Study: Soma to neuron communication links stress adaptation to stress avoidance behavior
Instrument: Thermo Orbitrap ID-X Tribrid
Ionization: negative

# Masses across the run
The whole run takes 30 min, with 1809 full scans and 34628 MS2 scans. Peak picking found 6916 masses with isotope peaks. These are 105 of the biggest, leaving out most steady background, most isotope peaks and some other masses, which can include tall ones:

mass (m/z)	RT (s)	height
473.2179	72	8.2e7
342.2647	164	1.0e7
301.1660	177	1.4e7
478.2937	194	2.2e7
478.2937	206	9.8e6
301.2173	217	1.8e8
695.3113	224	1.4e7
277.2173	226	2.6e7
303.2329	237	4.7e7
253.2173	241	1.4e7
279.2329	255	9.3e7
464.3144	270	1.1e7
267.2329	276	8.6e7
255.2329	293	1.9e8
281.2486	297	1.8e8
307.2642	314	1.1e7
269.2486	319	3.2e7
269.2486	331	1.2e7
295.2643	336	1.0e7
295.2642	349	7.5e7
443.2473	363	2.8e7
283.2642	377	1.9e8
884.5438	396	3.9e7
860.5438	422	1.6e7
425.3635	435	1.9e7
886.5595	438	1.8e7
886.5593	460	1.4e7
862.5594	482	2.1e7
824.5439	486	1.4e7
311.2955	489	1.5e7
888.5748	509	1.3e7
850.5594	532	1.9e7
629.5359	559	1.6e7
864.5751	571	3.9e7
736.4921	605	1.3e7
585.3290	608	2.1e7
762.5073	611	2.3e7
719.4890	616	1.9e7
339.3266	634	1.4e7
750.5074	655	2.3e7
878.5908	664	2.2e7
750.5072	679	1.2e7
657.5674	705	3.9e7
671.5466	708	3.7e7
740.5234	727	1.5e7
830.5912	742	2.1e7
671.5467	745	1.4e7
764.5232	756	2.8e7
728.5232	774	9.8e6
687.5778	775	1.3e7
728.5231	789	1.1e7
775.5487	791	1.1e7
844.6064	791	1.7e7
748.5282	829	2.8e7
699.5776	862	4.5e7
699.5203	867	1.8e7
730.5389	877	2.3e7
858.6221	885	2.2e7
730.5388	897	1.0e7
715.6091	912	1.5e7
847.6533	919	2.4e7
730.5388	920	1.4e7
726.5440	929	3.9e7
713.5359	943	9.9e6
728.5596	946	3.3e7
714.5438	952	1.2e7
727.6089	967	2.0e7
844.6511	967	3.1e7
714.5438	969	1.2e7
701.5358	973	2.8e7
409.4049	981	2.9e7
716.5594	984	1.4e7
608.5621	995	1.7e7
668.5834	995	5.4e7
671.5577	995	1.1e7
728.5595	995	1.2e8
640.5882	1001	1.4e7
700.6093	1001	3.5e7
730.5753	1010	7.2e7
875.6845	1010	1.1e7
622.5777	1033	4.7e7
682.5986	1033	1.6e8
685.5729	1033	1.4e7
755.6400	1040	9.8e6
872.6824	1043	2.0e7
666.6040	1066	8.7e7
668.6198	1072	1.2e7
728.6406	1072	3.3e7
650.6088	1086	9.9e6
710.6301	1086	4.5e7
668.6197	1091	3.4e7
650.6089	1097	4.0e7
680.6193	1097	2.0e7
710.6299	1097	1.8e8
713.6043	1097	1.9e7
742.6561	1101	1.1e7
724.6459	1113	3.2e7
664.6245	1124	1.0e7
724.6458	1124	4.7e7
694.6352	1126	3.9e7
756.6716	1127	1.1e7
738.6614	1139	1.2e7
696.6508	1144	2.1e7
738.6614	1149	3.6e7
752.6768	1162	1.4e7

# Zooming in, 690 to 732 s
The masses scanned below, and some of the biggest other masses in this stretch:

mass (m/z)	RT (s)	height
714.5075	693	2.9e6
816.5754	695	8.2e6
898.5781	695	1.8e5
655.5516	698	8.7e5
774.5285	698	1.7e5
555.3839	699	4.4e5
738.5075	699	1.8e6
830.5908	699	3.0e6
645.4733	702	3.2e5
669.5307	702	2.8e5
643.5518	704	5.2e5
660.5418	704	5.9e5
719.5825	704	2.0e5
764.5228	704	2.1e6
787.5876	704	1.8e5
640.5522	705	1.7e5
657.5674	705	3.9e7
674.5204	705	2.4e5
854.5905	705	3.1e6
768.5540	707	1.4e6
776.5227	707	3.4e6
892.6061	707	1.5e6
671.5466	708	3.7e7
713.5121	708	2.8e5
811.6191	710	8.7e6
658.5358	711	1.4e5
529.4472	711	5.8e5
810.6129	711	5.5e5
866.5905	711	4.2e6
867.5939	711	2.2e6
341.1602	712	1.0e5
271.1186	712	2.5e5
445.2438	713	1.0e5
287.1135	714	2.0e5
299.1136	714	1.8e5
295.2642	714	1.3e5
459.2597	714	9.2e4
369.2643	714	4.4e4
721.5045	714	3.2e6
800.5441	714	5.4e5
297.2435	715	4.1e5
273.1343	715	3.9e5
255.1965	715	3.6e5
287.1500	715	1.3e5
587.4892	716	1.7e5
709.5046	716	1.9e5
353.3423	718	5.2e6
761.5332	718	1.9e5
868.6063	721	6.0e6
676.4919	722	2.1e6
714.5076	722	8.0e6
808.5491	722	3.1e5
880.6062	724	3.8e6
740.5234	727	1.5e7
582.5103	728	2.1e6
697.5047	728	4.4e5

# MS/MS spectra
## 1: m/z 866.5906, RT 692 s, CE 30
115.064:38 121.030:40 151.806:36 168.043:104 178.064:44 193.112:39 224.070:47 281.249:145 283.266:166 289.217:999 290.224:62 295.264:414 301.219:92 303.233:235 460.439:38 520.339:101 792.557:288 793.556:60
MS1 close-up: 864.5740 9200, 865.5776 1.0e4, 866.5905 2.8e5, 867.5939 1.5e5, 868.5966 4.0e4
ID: Level 3: PC 38:5 | C46H82NO8P | [M+CH3COO]-.
Peaks: 792.557 = C45H79NO8P- loss of C3H6O2; 303.233 = C20H31O2-; 295.264 = C19H35O2-; 289.217 = C19H29O2-; 281.249 = C18H33O2-; 224.070 = C7H15NO5P-; 178.064 = C6H13NO3P-; 168.043 = C4H11NO4P-; 121.030 = C7H5O2-

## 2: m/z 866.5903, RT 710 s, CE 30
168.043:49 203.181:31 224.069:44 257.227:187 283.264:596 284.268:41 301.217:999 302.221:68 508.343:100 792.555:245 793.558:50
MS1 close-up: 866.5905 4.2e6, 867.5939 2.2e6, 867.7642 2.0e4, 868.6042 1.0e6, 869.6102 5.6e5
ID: Lipid: PC 18:0_20:5 (C46H82NO8P, [M+CH3COO]-).
Peaks: 792.555 = C45H79NO8P- loss of C3H6O2; 301.217 = C20H29O2-; 283.264 = C18H35O2-; 257.227 = C19H29-; 224.069 = C7H15NO5P-; 168.043 = C4H11NO4P-

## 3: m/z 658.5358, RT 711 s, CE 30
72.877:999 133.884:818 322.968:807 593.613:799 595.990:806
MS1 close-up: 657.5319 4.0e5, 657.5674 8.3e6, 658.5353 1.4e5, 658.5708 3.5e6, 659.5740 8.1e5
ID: Likely inorganic or metal-containing ion. The spectrum may be mixed.

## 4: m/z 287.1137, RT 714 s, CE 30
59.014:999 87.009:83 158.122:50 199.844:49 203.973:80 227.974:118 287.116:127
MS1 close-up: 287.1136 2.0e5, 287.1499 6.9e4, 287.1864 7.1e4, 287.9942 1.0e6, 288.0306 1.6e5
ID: Ion formula probably C13H19O7-.
Peaks: 287.116 = C13H19O7- (precursor); 87.009 = C3H3O3-; 59.014 = C2H3O2-

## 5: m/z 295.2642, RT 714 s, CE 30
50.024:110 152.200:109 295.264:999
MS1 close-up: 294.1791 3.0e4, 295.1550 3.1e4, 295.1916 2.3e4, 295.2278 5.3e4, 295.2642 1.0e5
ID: The ion is C19H35O2-. This scan alone may not settle the call. The spectrum may be mixed.

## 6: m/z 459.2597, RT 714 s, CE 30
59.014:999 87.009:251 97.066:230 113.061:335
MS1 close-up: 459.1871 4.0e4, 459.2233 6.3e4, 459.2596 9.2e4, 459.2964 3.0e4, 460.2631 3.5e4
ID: Ion formula probably C23H39O9-. The spectrum may be mixed.
Peaks: 113.061 = C6H9O2-; 97.066 = C6H9O-; 87.009 = C3H3O3-; 59.014 = C2H3O2-

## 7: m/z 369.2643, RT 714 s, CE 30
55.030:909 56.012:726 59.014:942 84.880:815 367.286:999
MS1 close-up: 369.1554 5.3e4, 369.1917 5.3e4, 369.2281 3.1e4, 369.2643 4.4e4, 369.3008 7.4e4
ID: The ion is C21H37O5-. This scan alone may not settle the call. The spectrum may be mixed.

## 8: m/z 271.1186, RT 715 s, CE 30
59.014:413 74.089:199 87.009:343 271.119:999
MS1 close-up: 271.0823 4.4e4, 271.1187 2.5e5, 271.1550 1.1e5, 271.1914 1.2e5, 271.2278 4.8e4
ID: Ion formula probably C13H19O6-. The spectrum may be mixed.
Peaks: 271.119 = C13H19O6- (precursor); 87.009 = C3H3O3-; 59.014 = C2H3O2-

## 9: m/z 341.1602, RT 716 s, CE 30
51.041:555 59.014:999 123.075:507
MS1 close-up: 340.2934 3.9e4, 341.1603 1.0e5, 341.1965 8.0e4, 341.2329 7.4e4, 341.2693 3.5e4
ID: Ion formula probably C17H25O7-. The spectrum may be mixed.

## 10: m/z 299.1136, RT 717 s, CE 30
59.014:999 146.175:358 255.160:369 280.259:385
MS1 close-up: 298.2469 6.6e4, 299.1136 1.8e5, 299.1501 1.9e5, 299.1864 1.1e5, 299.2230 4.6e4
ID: Ion formula probably C14H19O7-. This scan alone may not settle the call. The spectrum may be mixed.

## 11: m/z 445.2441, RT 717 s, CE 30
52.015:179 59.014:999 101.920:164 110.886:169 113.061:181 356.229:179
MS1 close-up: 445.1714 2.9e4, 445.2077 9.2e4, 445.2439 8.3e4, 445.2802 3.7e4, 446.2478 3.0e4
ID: Ion formula probably C22H37O9-. This scan alone may not settle the call. The spectrum may be mixed.
Peaks: 113.061 = C6H9O2-; 59.014 = C2H3O2-

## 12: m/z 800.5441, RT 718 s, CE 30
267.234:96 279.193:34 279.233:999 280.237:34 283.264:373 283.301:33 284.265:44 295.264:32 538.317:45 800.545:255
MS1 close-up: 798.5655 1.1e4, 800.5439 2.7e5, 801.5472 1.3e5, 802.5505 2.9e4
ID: Probably PS 37:2, C43H80NO10P, as [M-H]-.
Peaks: 800.545 = C43H79NO10P- (precursor); 283.264 = C18H35O2-; 279.233 = C18H31O2-

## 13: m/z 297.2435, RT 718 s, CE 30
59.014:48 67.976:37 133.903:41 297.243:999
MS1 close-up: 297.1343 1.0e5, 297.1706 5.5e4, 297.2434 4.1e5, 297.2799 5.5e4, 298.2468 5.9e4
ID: Ion formula probably C18H33O3-.

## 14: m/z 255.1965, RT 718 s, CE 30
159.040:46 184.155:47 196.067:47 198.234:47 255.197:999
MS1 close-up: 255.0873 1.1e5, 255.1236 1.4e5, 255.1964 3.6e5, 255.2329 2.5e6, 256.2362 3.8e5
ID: The ion is C15H27O3-. This scan alone may not settle the call. The spectrum may be mixed.

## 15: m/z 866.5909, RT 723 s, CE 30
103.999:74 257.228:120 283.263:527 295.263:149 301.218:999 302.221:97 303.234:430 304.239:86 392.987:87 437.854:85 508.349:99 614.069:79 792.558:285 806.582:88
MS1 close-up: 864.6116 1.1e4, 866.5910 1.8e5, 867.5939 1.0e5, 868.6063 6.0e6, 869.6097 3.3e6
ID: PC 18:0_20:5, C46H82NO8P, [M+CH3COO]-; phosphatidylcholine by its class-specific fragments. Chain lengths come from the fragments; sn-positions and double-bond positions are open.
Peaks: 301.218 = C20H29O2-; 257.228 = C19H29-; 103.999 = C2H2NO4-

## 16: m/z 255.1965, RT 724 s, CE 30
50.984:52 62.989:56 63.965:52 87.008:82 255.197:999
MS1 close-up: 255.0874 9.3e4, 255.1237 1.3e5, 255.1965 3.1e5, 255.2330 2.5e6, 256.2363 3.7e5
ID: Ion formula probably C15H27O3-. The spectrum may be mixed.

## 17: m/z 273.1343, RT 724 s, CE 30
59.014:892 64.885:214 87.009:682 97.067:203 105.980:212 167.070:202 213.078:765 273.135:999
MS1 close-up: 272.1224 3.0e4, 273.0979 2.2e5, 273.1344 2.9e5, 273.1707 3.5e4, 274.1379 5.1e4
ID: The ion is C13H21O6-. This scan alone may not settle the call.
Peaks: 273.135 = C13H21O6- (precursor); 97.067 = C6H9O-; 87.009 = C3H3O3-; 59.014 = C2H3O2-

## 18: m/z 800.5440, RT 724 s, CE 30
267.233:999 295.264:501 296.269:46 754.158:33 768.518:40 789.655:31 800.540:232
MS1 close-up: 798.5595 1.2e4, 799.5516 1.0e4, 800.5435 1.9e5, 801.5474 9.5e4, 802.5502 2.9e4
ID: Ion formula probably C43H79NO10P-. Class: Glycerophospholipids. This scan alone may not settle the call.
Peaks: 800.540 = C43H79NO10P- (precursor); 768.518 = C42H75NO9P- loss of CH4O; 295.264 = C19H35O2-; 267.233 = C17H31O2-

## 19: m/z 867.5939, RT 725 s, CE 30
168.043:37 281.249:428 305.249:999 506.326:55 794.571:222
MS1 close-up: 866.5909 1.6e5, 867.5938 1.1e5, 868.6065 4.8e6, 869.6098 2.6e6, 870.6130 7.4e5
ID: The ion is C48H85NO10P-. Class: Glycerophospholipids. The selected precursor is its M+1 isotope peak.

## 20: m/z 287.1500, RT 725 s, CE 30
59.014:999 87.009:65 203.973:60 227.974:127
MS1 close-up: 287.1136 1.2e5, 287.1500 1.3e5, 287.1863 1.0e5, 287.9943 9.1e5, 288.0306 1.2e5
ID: Ion formula probably C14H23O6-. The spectrum may be mixed.
Peaks: 87.009 = C3H3O3-; 59.014 = C2H3O2-

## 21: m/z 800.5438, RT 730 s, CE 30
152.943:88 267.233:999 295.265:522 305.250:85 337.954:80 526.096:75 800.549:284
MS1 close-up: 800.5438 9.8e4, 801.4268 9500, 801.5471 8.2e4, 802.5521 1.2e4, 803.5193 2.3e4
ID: Ion formula probably C43H79NO10P-. This scan alone may not settle the call.
Peaks: 800.549 = C43H79NO10P- (precursor); 295.265 = C19H35O2-; 267.233 = C17H31O2-

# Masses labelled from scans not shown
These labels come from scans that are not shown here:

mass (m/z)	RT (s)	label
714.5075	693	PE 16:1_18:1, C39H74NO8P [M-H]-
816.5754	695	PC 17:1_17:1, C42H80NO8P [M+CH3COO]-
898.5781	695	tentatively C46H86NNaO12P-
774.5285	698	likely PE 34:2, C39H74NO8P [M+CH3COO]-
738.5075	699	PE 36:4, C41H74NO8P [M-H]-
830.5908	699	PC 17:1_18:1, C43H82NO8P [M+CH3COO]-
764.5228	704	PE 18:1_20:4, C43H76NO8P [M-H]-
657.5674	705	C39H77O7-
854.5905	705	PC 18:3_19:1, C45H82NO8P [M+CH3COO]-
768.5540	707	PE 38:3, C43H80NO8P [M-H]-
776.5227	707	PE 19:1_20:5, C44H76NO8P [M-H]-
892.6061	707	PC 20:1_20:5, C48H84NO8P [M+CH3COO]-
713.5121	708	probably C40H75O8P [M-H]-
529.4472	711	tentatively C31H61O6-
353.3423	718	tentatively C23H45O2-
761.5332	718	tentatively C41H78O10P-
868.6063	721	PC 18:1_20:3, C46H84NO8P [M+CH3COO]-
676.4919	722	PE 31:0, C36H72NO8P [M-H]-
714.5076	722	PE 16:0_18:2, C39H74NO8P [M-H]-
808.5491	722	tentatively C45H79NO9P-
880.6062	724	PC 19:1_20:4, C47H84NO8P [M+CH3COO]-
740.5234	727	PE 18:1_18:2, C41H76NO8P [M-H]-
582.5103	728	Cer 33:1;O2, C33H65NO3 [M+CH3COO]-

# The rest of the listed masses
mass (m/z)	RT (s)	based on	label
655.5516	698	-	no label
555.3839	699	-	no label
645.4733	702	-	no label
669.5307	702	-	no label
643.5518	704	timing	probably [M+HCOO]- of the molecule that gives 657.5674 (C37H74O5)
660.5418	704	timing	probably [M+NO3]- of the molecule that gives 657.5674 (C37H74O5)
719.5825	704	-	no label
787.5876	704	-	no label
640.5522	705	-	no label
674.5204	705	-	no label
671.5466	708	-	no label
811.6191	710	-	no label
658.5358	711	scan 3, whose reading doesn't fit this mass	no label
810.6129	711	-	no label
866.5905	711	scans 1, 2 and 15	PC 38:5, C46H82NO8P [M+CH3COO]-
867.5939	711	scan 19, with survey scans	probably an isotope peak of 866.5905
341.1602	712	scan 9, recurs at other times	tentatively C17H25O7- (the spectrum may be mixed) (perhaps background, or a peak's tail)
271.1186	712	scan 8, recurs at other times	tentatively C13H19O6- (the spectrum may be mixed) (perhaps background, or a peak's tail)
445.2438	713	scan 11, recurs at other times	tentatively C22H37O9- (the spectrum may be mixed) (perhaps background, or a peak's tail)
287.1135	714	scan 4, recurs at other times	tentatively C13H19O7- (perhaps background, or a peak's tail)
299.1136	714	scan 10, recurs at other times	tentatively C14H19O7- (the spectrum may be mixed) (perhaps background, or a peak's tail)
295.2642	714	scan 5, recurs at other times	probably C19H35O2- (the spectrum may be mixed) (perhaps background, or a peak's tail)
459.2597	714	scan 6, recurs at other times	tentatively C23H39O9- (the spectrum may be mixed) (perhaps background, or a peak's tail)
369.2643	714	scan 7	probably C21H37O5- (the spectrum may be mixed)
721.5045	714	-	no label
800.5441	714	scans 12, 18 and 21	likely PS 37:2, C43H80NO10P [M-H]-
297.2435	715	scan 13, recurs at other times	tentatively C18H33O3- (perhaps background, or a peak's tail)
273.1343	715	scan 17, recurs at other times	probably C13H21O6- (perhaps background, or a peak's tail)
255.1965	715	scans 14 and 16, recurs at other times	probably C15H27O3- (the spectrum may be mixed) (perhaps background, or a peak's tail)
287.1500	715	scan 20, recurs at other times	tentatively C14H23O6- (the spectrum may be mixed) (perhaps background, or a peak's tail)
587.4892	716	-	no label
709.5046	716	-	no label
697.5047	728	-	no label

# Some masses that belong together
- At 705 s, 3 masses probably come from one molecule, C37H74O5: 657.5674 [M+CH3COO]-, 643.5518 [M+HCOO]- and 660.5418 [M+NO3]-.